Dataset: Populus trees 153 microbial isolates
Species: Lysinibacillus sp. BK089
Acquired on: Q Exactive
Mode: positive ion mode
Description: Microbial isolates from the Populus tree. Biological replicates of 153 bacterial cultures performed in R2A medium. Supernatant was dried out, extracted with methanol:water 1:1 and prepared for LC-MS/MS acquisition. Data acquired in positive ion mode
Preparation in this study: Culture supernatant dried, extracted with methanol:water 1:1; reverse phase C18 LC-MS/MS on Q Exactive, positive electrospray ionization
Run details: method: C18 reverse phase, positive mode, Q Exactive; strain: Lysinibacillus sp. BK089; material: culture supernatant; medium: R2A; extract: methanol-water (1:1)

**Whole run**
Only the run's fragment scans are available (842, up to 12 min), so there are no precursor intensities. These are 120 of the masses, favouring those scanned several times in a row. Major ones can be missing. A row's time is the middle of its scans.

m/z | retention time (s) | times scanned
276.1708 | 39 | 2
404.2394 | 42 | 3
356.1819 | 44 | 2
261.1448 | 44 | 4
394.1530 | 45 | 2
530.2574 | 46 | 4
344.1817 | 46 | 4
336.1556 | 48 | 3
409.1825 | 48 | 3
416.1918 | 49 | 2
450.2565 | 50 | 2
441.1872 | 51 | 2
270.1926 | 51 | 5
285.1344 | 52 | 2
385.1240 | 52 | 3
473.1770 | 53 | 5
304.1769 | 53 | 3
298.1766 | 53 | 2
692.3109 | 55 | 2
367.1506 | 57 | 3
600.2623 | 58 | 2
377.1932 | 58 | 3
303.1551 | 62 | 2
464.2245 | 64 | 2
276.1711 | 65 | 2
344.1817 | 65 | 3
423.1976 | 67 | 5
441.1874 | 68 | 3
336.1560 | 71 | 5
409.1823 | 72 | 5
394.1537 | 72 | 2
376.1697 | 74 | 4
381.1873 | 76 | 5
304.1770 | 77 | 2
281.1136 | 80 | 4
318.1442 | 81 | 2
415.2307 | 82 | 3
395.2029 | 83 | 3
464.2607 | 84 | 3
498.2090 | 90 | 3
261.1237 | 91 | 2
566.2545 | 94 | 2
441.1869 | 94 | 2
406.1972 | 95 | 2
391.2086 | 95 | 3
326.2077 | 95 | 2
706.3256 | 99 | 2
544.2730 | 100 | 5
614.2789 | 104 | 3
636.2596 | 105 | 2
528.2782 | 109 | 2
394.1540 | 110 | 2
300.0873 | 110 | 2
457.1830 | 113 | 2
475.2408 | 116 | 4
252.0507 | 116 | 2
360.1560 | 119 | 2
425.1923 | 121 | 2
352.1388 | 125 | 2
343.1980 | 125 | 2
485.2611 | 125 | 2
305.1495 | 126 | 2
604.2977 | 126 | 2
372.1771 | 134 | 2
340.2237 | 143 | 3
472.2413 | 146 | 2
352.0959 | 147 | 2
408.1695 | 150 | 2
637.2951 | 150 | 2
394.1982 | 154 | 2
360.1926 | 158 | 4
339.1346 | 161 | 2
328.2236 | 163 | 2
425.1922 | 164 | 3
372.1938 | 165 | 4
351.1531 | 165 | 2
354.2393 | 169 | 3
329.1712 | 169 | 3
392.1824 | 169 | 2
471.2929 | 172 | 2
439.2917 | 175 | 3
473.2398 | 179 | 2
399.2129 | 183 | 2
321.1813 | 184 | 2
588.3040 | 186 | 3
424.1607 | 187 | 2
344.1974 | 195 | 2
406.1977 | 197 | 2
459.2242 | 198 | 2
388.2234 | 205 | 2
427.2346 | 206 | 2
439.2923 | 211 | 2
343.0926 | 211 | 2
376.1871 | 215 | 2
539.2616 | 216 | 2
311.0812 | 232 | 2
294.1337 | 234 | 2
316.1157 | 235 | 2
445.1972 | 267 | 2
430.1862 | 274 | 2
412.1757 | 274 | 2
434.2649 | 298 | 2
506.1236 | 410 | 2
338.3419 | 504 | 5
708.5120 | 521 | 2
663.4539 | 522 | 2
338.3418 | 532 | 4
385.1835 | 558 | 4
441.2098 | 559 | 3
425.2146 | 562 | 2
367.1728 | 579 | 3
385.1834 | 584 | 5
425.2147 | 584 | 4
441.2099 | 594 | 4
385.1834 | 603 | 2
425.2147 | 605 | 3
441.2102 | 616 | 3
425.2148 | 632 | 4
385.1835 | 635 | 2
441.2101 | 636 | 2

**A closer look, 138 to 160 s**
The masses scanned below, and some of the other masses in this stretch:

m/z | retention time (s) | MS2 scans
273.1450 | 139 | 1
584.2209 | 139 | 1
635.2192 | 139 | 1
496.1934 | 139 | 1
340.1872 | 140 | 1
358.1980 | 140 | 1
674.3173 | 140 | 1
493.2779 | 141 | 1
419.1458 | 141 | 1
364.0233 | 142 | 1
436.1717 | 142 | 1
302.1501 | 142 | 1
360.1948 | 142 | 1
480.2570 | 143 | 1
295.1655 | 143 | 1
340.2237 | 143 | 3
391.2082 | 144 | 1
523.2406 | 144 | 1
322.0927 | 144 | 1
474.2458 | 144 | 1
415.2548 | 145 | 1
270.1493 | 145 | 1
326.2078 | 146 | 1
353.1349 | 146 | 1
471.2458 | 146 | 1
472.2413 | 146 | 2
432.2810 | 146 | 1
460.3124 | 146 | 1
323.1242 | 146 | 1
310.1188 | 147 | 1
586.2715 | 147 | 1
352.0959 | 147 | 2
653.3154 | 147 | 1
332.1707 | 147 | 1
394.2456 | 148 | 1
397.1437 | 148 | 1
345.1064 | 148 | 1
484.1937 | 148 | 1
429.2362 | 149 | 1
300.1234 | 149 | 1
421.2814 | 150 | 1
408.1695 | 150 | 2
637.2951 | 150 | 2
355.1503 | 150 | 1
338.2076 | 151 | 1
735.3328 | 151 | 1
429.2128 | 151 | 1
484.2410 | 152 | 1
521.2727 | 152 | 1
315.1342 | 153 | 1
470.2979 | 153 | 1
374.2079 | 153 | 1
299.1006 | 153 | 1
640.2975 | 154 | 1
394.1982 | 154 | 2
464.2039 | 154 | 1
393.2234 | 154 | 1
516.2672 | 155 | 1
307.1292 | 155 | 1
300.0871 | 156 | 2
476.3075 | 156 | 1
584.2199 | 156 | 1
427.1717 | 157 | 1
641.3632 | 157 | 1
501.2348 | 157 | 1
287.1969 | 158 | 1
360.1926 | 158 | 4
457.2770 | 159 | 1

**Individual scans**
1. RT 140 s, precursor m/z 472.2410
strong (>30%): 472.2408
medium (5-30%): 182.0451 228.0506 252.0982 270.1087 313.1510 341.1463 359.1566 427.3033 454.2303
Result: Likely formula C20H33N5O8 ([M+H]+, ion C20H34N5O8+). This scan alone may not settle the call. Confidence 0.70.
Peaks:
- 182.0451 = C8H8NO4+
- 228.0506 = C9H10NO6+
- 252.0982 = C11H14N3O4+
- 270.1087 = C11H16N3O5+
- 313.1510 = C13H21N4O5+
- 341.1463 = C14H21N4O6+
- 359.1566 = C14H23N4O7+
- 454.2303 = C20H32N5O7+
- 472.2408 = precursor

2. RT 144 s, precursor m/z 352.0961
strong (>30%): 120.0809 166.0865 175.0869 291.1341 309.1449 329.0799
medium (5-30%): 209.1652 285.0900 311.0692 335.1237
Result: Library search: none. Formula: undetermined.

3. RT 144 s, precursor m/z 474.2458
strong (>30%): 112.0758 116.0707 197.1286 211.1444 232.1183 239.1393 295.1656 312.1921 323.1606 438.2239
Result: Likely formula C21H35N3O9 ([M+H]+, ion C21H36N3O9+). Confidence 0.75.
Peaks:
- 112.0758 = C6H10NO+
- 116.0707 = C5H10NO2+
- 197.1286 = C10H17N2O2+
- 211.1444 = C11H19N2O2+
- 232.1183 = C10H18NO5+
- 239.1393 = C12H19N2O3+
- 295.1656 = C15H23N2O4+
- 312.1921 = C15H26N3O4+
- 323.1606 = C16H23N2O5+
- 438.2239 = C21H32N3O7+

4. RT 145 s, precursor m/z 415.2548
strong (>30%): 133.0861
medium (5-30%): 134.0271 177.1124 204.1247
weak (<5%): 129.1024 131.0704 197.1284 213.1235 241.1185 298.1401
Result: Likely formula C19H34N4O6 ([M+H]+, ion C19H35N4O6+). Confidence 0.89. Likely class: Polypeptides. This scan alone may not settle the call.
Candidates for C19H34N4O6 [M+H]+, with the chance of each:
- CC(C)C(NC(=O)C(NC(=O)C1CCCN1C(=O)C(N)C(C)O)C(C)C)C(=O)O (in silico): 14%
- something else: 86%
Peaks:
- 133.0861 = C6H13O3+
- 177.1124 = C8H17O4+

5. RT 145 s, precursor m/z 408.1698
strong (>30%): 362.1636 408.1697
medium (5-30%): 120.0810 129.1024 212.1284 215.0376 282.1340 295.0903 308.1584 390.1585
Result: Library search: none. Formula: undetermined. Precursor loses H2O to 390.1585, CH2O2 to 362.1636.

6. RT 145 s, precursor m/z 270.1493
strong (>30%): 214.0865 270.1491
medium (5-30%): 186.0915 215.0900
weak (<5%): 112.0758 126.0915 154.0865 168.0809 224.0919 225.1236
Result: Tentative composition C17H20NO2+. Confidence 0.64.
Peaks:
- 186.0915 = C12H12NO+
- 214.0865 = C13H12NO2+
- 270.1491 = precursor

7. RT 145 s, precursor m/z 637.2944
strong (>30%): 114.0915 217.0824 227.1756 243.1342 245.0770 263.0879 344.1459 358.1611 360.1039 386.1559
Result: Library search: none. Formula: undetermined. Fragments with one fitting formula: 114.0915 C6H12NO+.

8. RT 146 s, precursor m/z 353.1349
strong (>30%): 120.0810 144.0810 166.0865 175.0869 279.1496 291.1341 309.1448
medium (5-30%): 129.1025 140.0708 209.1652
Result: Tentative composition C16H21N2O7+. Confidence 0.78.
Peaks:
- 140.0708 = C7H10NO2+
- 144.0810 = C10H10N+
- 166.0865 = C9H12NO2+
- 175.0869 = C10H11N2O+
- 291.1341 = C15H19N2O4+
- 309.1448 = C15H21N2O5+

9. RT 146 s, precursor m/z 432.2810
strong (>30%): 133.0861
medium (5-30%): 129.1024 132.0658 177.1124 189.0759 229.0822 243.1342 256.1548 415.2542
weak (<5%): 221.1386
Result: Elutes with scan 4, and together they fit one molecule, C19H34N4O6, as [M+H]+ there and [M+NH4]+ here. Without that clue: [M+NH4]+ of C18H38O10; probably Nonaethylene glycol, OCCOCCOCCOCCOCCOCCOCCOCCOCCO or a near isomer. Confidence 0.79. Likely class: Organooxygen compounds.
Candidates for C18H38O10 [M+NH4]+, with the chance of each:
- Nonaethylene glycol, OCCOCCOCCOCCOCCOCCOCCOCCOCCO: 36%
- something else: 64%
Peaks:
- 133.0861 = C6H13O3+
- 177.1124 = C8H17O4+
- 189.0759 = C8H13O5+
- 221.1386 = C10H21O5+
- 415.2542 = C18H39O10+

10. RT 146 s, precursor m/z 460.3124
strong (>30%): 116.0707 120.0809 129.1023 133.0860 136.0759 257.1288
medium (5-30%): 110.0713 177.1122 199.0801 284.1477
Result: Tentative composition C20H46NO10+. Confidence 0.73. Likely class: Organooxygen compounds. This scan alone may not settle the call.
Peaks:
- 133.0860 = C6H13O3+
- 177.1122 = C8H17O4+

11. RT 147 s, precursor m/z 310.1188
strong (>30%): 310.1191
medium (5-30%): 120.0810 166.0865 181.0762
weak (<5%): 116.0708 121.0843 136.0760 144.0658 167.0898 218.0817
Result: Tentative composition C17H16N3O3+. Confidence 0.77.
Peaks:
- 116.0708 = C5H10NO2+
- 136.0760 = C8H10NO+
- 144.0658 = C6H10NO3+
- 166.0865 = C9H12NO2+
- 181.0762 = C12H9N2+
- 218.0817 = C12H12NO3+
- 310.1191 = precursor

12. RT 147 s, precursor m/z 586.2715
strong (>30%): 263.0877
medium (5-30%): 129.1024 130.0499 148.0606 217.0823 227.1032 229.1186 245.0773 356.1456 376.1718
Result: Tentative composition C25H40N5O11+. This spectrum alone may not be enough to confirm it. Confidence 0.64.
Peaks:
- 130.0499 = C5H8NO3+
- 148.0606 = C5H10NO4+
- 217.0823 = C8H13N2O5+
- 227.1032 = C10H15N2O4+
- 229.1186 = C10H17N2O4+
- 245.0773 = C9H13N2O6+
- 263.0877 = C9H15N2O7+
- 356.1456 = C15H22N3O7+
- 376.1718 = C15H26N3O8+

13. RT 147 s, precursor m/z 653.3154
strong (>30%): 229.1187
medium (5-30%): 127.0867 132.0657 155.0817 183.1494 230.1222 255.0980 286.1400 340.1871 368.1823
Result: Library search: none. Formula: undetermined. Fragments with one fitting formula: 155.0817 C7H11N2O2+, 132.0657 C5H10NO3+, 127.0867 C6H11N2O+.

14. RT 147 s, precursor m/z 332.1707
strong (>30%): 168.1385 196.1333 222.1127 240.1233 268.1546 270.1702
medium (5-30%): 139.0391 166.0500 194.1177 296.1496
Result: Ion formula C15H26NO7+; adduct and structure open. Confidence 0.99.
Peaks:
- 139.0391 = C7H7O3+
- 166.0500 = C8H8NO3+
- 168.1385 = C10H18NO+
- 194.1177 = C11H16NO2+
- 196.1333 = C11H18NO2+
- 222.1127 = C12H16NO3+
- 240.1233 = C12H18NO4+
- 268.1546 = C14H22NO4+
- 270.1702 = C14H24NO4+
- 296.1496 = C15H22NO5+

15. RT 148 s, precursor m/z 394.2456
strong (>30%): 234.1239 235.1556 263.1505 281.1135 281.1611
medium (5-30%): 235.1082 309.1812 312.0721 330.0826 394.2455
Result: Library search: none. Formula: undetermined.

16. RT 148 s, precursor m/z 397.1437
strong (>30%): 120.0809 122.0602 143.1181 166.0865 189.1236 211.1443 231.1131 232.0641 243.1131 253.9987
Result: Likely formula C18H24N2O6S ([M+H]+, ion C18H25N2O6S+). Confidence 0.97.
Peaks:
- 122.0602 = C7H8NO+
- 143.1181 = C7H15N2O+
- 166.0865 = C9H12NO2+
- 189.1236 = C8H17N2O3+
- 211.1443 = C11H19N2O2+
- 231.1131 = C13H15N2O2+
- 232.0641 = C9H14NO4S+
- 243.1131 = C14H15N2O2+
- 253.9987 = C9H6N2O5S+•

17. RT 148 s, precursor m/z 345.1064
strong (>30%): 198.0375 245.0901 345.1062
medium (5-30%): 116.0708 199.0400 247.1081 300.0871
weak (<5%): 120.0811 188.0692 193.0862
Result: Likely formula C15H18N2O6 ([M+Na]+, ion C15H18N2NaO6+). Confidence 0.86. Likely class: Carboxylic acids and derivatives. Another ion of the same compound would help confirm this.
Peaks:
- 116.0708 = C5H10NO2+
- 188.0692 = C9H11NNaO2+
- 193.0862 = C11H13O3+
- 198.0375 = C6H9NNaO5+
- 245.0901 = C11H14N2NaO3+
- 247.1081 = C13H15N2O3+
- 345.1062 = precursor

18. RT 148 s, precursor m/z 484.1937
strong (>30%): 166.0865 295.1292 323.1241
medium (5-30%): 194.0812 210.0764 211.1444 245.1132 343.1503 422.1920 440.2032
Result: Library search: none. Tentative formulas, best first: C21H30N3O10+, score 0.09. Precursor loses CO2 to 440.2032.

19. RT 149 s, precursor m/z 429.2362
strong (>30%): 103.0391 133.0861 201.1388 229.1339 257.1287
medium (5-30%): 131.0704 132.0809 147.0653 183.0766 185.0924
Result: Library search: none. Tentative formulas, best first: C22H34N2NaO5+, score 0.10. Fragments with one fitting formula: 147.0653 C6H11O4+, 133.0861 C6H13O3+, 132.0809 C9H10N+, 131.0704 C6H11O3+, 103.0391 C4H7O3+. Often a marker: 133.0861 (polyethylene glycol unit); isomers are possible.

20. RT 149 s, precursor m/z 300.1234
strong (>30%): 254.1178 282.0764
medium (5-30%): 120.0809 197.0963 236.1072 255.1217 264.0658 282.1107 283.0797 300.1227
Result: Likely formula C17H17NO4 ([M+H]+, ion C17H18NO4+). Confidence 0.97.
Peaks:
- 197.0963 = C14H13O+
- 236.1072 = C16H14NO+
- 254.1178 = C16H16NO2+
- 300.1227 = precursor

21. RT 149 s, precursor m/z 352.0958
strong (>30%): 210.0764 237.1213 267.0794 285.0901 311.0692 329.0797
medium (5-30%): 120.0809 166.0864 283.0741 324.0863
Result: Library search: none. Formula: undetermined.

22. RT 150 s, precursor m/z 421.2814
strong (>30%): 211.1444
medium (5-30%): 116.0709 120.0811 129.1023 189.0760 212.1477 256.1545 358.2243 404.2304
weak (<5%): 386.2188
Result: Tentative composition C22H37N4O4+. This scan alone may not settle the call. Confidence 0.73.
Peaks:
- 116.0709 = C5H10NO2+
- 211.1444 = C11H19N2O2+
- 256.1545 = C13H22NO4+
- 358.2243 = C21H30N2O3+•

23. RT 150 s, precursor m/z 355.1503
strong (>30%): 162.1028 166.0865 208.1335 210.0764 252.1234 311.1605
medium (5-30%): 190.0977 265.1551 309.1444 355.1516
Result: Tentative composition C16H23N2O7+. Confidence 0.72.
Peaks:
- 166.0865 = C9H12NO2+
- 208.1335 = C12H18NO2+
- 210.0764 = C10H12NO4+
- 252.1234 = C13H18NO4+
- 265.1551 = C14H21N2O3+
- 309.1444 = C15H21N2O5+
- 311.1605 = C15H23N2O5+
- 355.1516 = precursor

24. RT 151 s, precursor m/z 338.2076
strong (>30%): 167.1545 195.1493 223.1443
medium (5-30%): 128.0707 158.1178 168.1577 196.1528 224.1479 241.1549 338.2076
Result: Likely formula C17H27N3O4 ([M+H]+, ion C17H28N3O4+). Confidence 0.89. Likely class: Carboxylic acids and derivatives.
Peaks:
- 128.0707 = C6H10NO2+
- 158.1178 = C8H16NO2+
- 167.1545 = C10H19N2+
- 195.1493 = C11H19N2O+
- 223.1443 = C12H19N2O2+
- 241.1549 = C12H21N2O3+
- 338.2076 = precursor

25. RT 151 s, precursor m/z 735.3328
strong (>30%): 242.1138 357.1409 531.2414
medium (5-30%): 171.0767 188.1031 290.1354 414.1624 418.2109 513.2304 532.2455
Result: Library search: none. Formula: undetermined. Fragments with one fitting formula: 171.0767 C7H11N2O3+.

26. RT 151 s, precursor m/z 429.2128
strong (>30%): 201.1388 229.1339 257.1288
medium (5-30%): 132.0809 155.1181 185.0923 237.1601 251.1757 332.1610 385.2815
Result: Likely formula C22H28N4O5 ([M+H]+, ion C22H29N4O5+). Confidence 0.90. Likely class: Carboxylic acids and derivatives.
Peaks:
- 132.0809 = C9H10N+
- 155.1181 = C8H15N2O+
- 185.0923 = C8H13N2O3+
- 201.1388 = C13H17N2+
- 229.1339 = C14H17N2O+
- 237.1601 = C13H21N2O2+
- 251.1757 = C14H23N2O2+
- 257.1288 = C15H17N2O2+
- 332.1610 = C17H22N3O4+

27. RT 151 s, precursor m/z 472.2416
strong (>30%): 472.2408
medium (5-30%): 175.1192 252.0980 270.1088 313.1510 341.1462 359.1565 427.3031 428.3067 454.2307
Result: Tentative composition C20H34N5O8+. This scan alone may not settle the call. Confidence 0.68.
Peaks:
- 175.1192 = C6H15N4O2+
- 252.0980 = C11H14N3O4+
- 270.1088 = C11H16N3O5+
- 313.1510 = C13H21N4O5+
- 341.1462 = C14H21N4O6+
- 359.1565 = C14H23N4O7+
- 454.2307 = C20H32N5O7+
- 472.2408 = precursor

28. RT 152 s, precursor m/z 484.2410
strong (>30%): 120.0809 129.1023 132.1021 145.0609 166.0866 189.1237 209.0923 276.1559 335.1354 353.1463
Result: Likely formula C21H33N5O8 ([M+H]+, ion C21H34N5O8+). Confidence 0.79.
Peaks:
- 132.1021 = C6H14NO2+
- 145.0609 = C5H9N2O3+
- 166.0866 = C9H12NO2+
- 189.1237 = C8H17N2O3+
- 209.0923 = C10H13N2O3+
- 276.1559 = C11H22N3O5+
- 335.1354 = C15H19N4O5+
- 353.1463 = C15H21N4O6+

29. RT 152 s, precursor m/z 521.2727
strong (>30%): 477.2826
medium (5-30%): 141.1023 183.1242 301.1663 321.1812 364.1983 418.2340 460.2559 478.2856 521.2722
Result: Tentative composition C24H37N6O7+. Confidence 0.60.
Peaks:
- 141.1023 = C7H13N2O+
- 183.1242 = C8H15N4O+
- 301.1663 = C16H21N4O2+
- 321.1812 = C17H25N2O4+
- 364.1983 = C17H26N5O4+
- 418.2340 = C22H32N3O5+
- 460.2559 = C23H34N5O5+
- 477.2826 = C23H37N6O5+
- 521.2722 = precursor

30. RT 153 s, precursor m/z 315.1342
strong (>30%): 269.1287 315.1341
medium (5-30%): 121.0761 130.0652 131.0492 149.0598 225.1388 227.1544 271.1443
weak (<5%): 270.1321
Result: Likely formula C17H18N2O4 ([M+H]+, ion C17H19N2O4+). Confidence 0.85.
Peaks:
- 121.0761 = C7H9N2+
- 130.0652 = C9H8N+
- 131.0492 = C9H7O+
- 149.0598 = C9H9O2+
- 225.1388 = C15H17N2+
- 227.1544 = C15H19N2+
- 269.1287 = C16H17N2O2+
- 271.1443 = C16H19N2O2+
- 315.1341 = precursor

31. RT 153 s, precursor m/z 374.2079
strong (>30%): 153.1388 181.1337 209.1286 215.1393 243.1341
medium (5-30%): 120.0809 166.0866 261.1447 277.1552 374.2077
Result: Tentative composition C20H28N3O4+. Another ion of the same compound would help confirm this. Confidence 0.62.
Peaks:
- 153.1388 = C9H17N2+
- 166.0866 = C9H12NO2+
- 181.1337 = C10H17N2O+
- 209.1286 = C11H17N2O2+
- 215.1393 = C10H19N2O3+
- 243.1341 = C11H19N2O4+
- 277.1552 = C15H21N2O3+
- 374.2077 = precursor

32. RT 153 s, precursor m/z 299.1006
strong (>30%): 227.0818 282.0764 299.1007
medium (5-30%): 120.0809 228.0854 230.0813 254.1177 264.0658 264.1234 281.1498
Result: Tentative composition C14H16N2NaO4+. This scan alone may not settle the call.

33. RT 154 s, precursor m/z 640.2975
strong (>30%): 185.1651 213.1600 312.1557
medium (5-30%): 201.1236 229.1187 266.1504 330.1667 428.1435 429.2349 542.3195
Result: Likely formula C25H46N5O12P ([M+H]+, ion C25H47N5O12P+). Confidence 0.95.
Peaks:
- 185.1651 = C10H21N2O+
- 201.1236 = C9H17N2O3+
- 213.1600 = C11H21N2O2+
- 229.1187 = C10H17N2O4+
- 266.1504 = C13H20N3O3+
- 312.1557 = C14H22N3O5+
- 428.1435 = C14H27N3O10P+
- 542.3195 = C25H44N5O8+

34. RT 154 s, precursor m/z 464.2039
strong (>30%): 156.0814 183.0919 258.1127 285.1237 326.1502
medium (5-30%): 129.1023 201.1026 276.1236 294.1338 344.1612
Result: Tentative composition C22H30N3O8+. This scan alone may not settle the call. Confidence 0.59.
Peaks:
- 156.0814 = C11H10N+
- 183.0919 = C12H11N2+
- 201.1026 = C12H13N2O+
- 258.1127 = C15H16NO3+
- 276.1236 = C15H18NO4+
- 285.1237 = C16H17N2O3+
- 294.1338 = C15H20NO5+
- 326.1502 = C18H20N3O3+
- 344.1612 = C18H22N3O4+

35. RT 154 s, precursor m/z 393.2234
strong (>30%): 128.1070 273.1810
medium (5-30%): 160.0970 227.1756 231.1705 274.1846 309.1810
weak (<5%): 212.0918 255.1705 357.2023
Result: Tentative composition C17H33N2O8+. Confidence 0.55.
Peaks:
- 128.1070 = C7H14NO+
- 160.0970 = C7H14NO3+
- 227.1756 = C12H23N2O2+
- 231.1705 = C11H23N2O3+
- 273.1810 = C13H25N2O4+
- 309.1810 = C16H25N2O4+

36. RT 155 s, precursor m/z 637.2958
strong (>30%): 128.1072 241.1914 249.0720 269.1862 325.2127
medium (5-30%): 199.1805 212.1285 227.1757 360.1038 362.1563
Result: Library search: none. Formula: undetermined. Fragments with one fitting formula: 128.1072 C7H14NO+.

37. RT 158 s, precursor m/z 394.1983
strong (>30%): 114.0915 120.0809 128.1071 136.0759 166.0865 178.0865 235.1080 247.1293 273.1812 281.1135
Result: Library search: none. Tentative formulas, best first: C19H28N3O6+, score 0.47. Fragments with one fitting formula: 136.0759 C8H10NO+, 128.1071 C7H14NO+, 114.0915 C6H12NO+. Often a marker: 136.0759 (tyrosine immonium); isomers are possible.

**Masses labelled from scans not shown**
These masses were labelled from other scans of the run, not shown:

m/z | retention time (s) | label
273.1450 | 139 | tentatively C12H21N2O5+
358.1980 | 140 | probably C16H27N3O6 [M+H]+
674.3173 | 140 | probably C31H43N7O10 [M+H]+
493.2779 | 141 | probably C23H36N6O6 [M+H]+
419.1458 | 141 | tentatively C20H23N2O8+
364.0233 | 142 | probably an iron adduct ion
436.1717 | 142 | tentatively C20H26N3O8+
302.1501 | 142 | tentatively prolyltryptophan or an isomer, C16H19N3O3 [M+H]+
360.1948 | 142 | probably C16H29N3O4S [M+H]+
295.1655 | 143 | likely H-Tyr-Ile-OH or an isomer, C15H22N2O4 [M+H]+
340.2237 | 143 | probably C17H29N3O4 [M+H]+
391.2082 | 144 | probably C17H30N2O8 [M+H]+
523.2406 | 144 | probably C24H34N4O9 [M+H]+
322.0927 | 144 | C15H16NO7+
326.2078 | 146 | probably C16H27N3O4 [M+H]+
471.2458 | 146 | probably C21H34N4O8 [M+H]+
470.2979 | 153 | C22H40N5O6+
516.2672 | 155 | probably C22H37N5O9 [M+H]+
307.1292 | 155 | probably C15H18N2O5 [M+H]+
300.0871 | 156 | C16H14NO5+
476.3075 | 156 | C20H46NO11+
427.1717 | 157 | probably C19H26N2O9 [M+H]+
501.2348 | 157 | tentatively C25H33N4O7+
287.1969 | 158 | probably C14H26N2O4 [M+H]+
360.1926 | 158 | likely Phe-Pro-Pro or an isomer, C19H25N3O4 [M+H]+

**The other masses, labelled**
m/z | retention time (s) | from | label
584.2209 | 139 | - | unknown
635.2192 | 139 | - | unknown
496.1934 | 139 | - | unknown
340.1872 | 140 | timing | probably [M+H-H2O]+ of the molecule that gives 358.1980 (C16H27N3O6)
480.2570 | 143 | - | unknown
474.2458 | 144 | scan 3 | probably C21H35N3O9 [M+H]+
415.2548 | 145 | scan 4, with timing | probably C19H34N4O6 [M+H]+, though it may just be [M+H]+ of the molecule that gives 432.2810 (likely Nonaethylene glycol or an isomer), usually a lab contaminant
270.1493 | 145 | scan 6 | tentatively C17H20NO2+
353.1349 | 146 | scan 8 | tentatively C16H21N2O7+
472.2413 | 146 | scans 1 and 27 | probably C20H33N5O8 [M+H]+
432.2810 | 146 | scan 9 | likely Nonaethylene glycol or an isomer, C18H38O10 [M+NH4]+, usually a lab contaminant
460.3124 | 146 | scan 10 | tentatively C20H46NO10+
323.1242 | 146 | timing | probably [M+H]+ of the molecule that gives 345.1064 (C15H18N2O6)
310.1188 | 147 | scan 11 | tentatively C17H16N3O3+
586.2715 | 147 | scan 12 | tentatively C25H40N5O11+
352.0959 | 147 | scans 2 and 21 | unknown
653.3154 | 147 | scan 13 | unknown
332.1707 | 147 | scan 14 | C15H26NO7+
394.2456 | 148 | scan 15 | unknown
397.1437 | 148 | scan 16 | probably C18H24N2O6S [M+H]+
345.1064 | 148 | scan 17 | probably C15H18N2O6 [M+Na]+
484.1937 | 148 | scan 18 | unknown
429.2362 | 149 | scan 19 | unknown
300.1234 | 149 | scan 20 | probably C17H17NO4 [M+H]+
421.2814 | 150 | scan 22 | tentatively C22H37N4O4+
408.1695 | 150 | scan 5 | unknown
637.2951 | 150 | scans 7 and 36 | unknown
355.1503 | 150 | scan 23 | tentatively C16H23N2O7+
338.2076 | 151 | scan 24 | probably C17H27N3O4 [M+H]+
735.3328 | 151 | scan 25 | unknown
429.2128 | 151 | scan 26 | probably C22H28N4O5 [M+H]+
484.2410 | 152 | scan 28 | probably C21H33N5O8 [M+H]+
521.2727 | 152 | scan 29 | tentatively C24H37N6O7+
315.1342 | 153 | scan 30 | probably C17H18N2O4 [M+H]+
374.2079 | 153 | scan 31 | tentatively C20H28N3O4+
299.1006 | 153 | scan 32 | tentatively C14H16N2NaO4+
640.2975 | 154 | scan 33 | probably C25H46N5O12P [M+H]+
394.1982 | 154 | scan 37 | unknown
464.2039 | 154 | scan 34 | tentatively C22H30N3O8+
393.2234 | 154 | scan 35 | tentatively C17H33N2O8+
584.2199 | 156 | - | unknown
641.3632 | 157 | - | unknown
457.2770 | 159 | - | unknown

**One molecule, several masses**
- At 140 s, 2 masses probably come from one molecule, C16H27N3O6: 358.1980 [M+H]+ and 340.1872 [M+H-H2O]+.
- At 148 s, 2 masses probably come from one molecule, C15H18N2O6: 345.1064 [M+Na]+ and 323.1242 [M+H]+.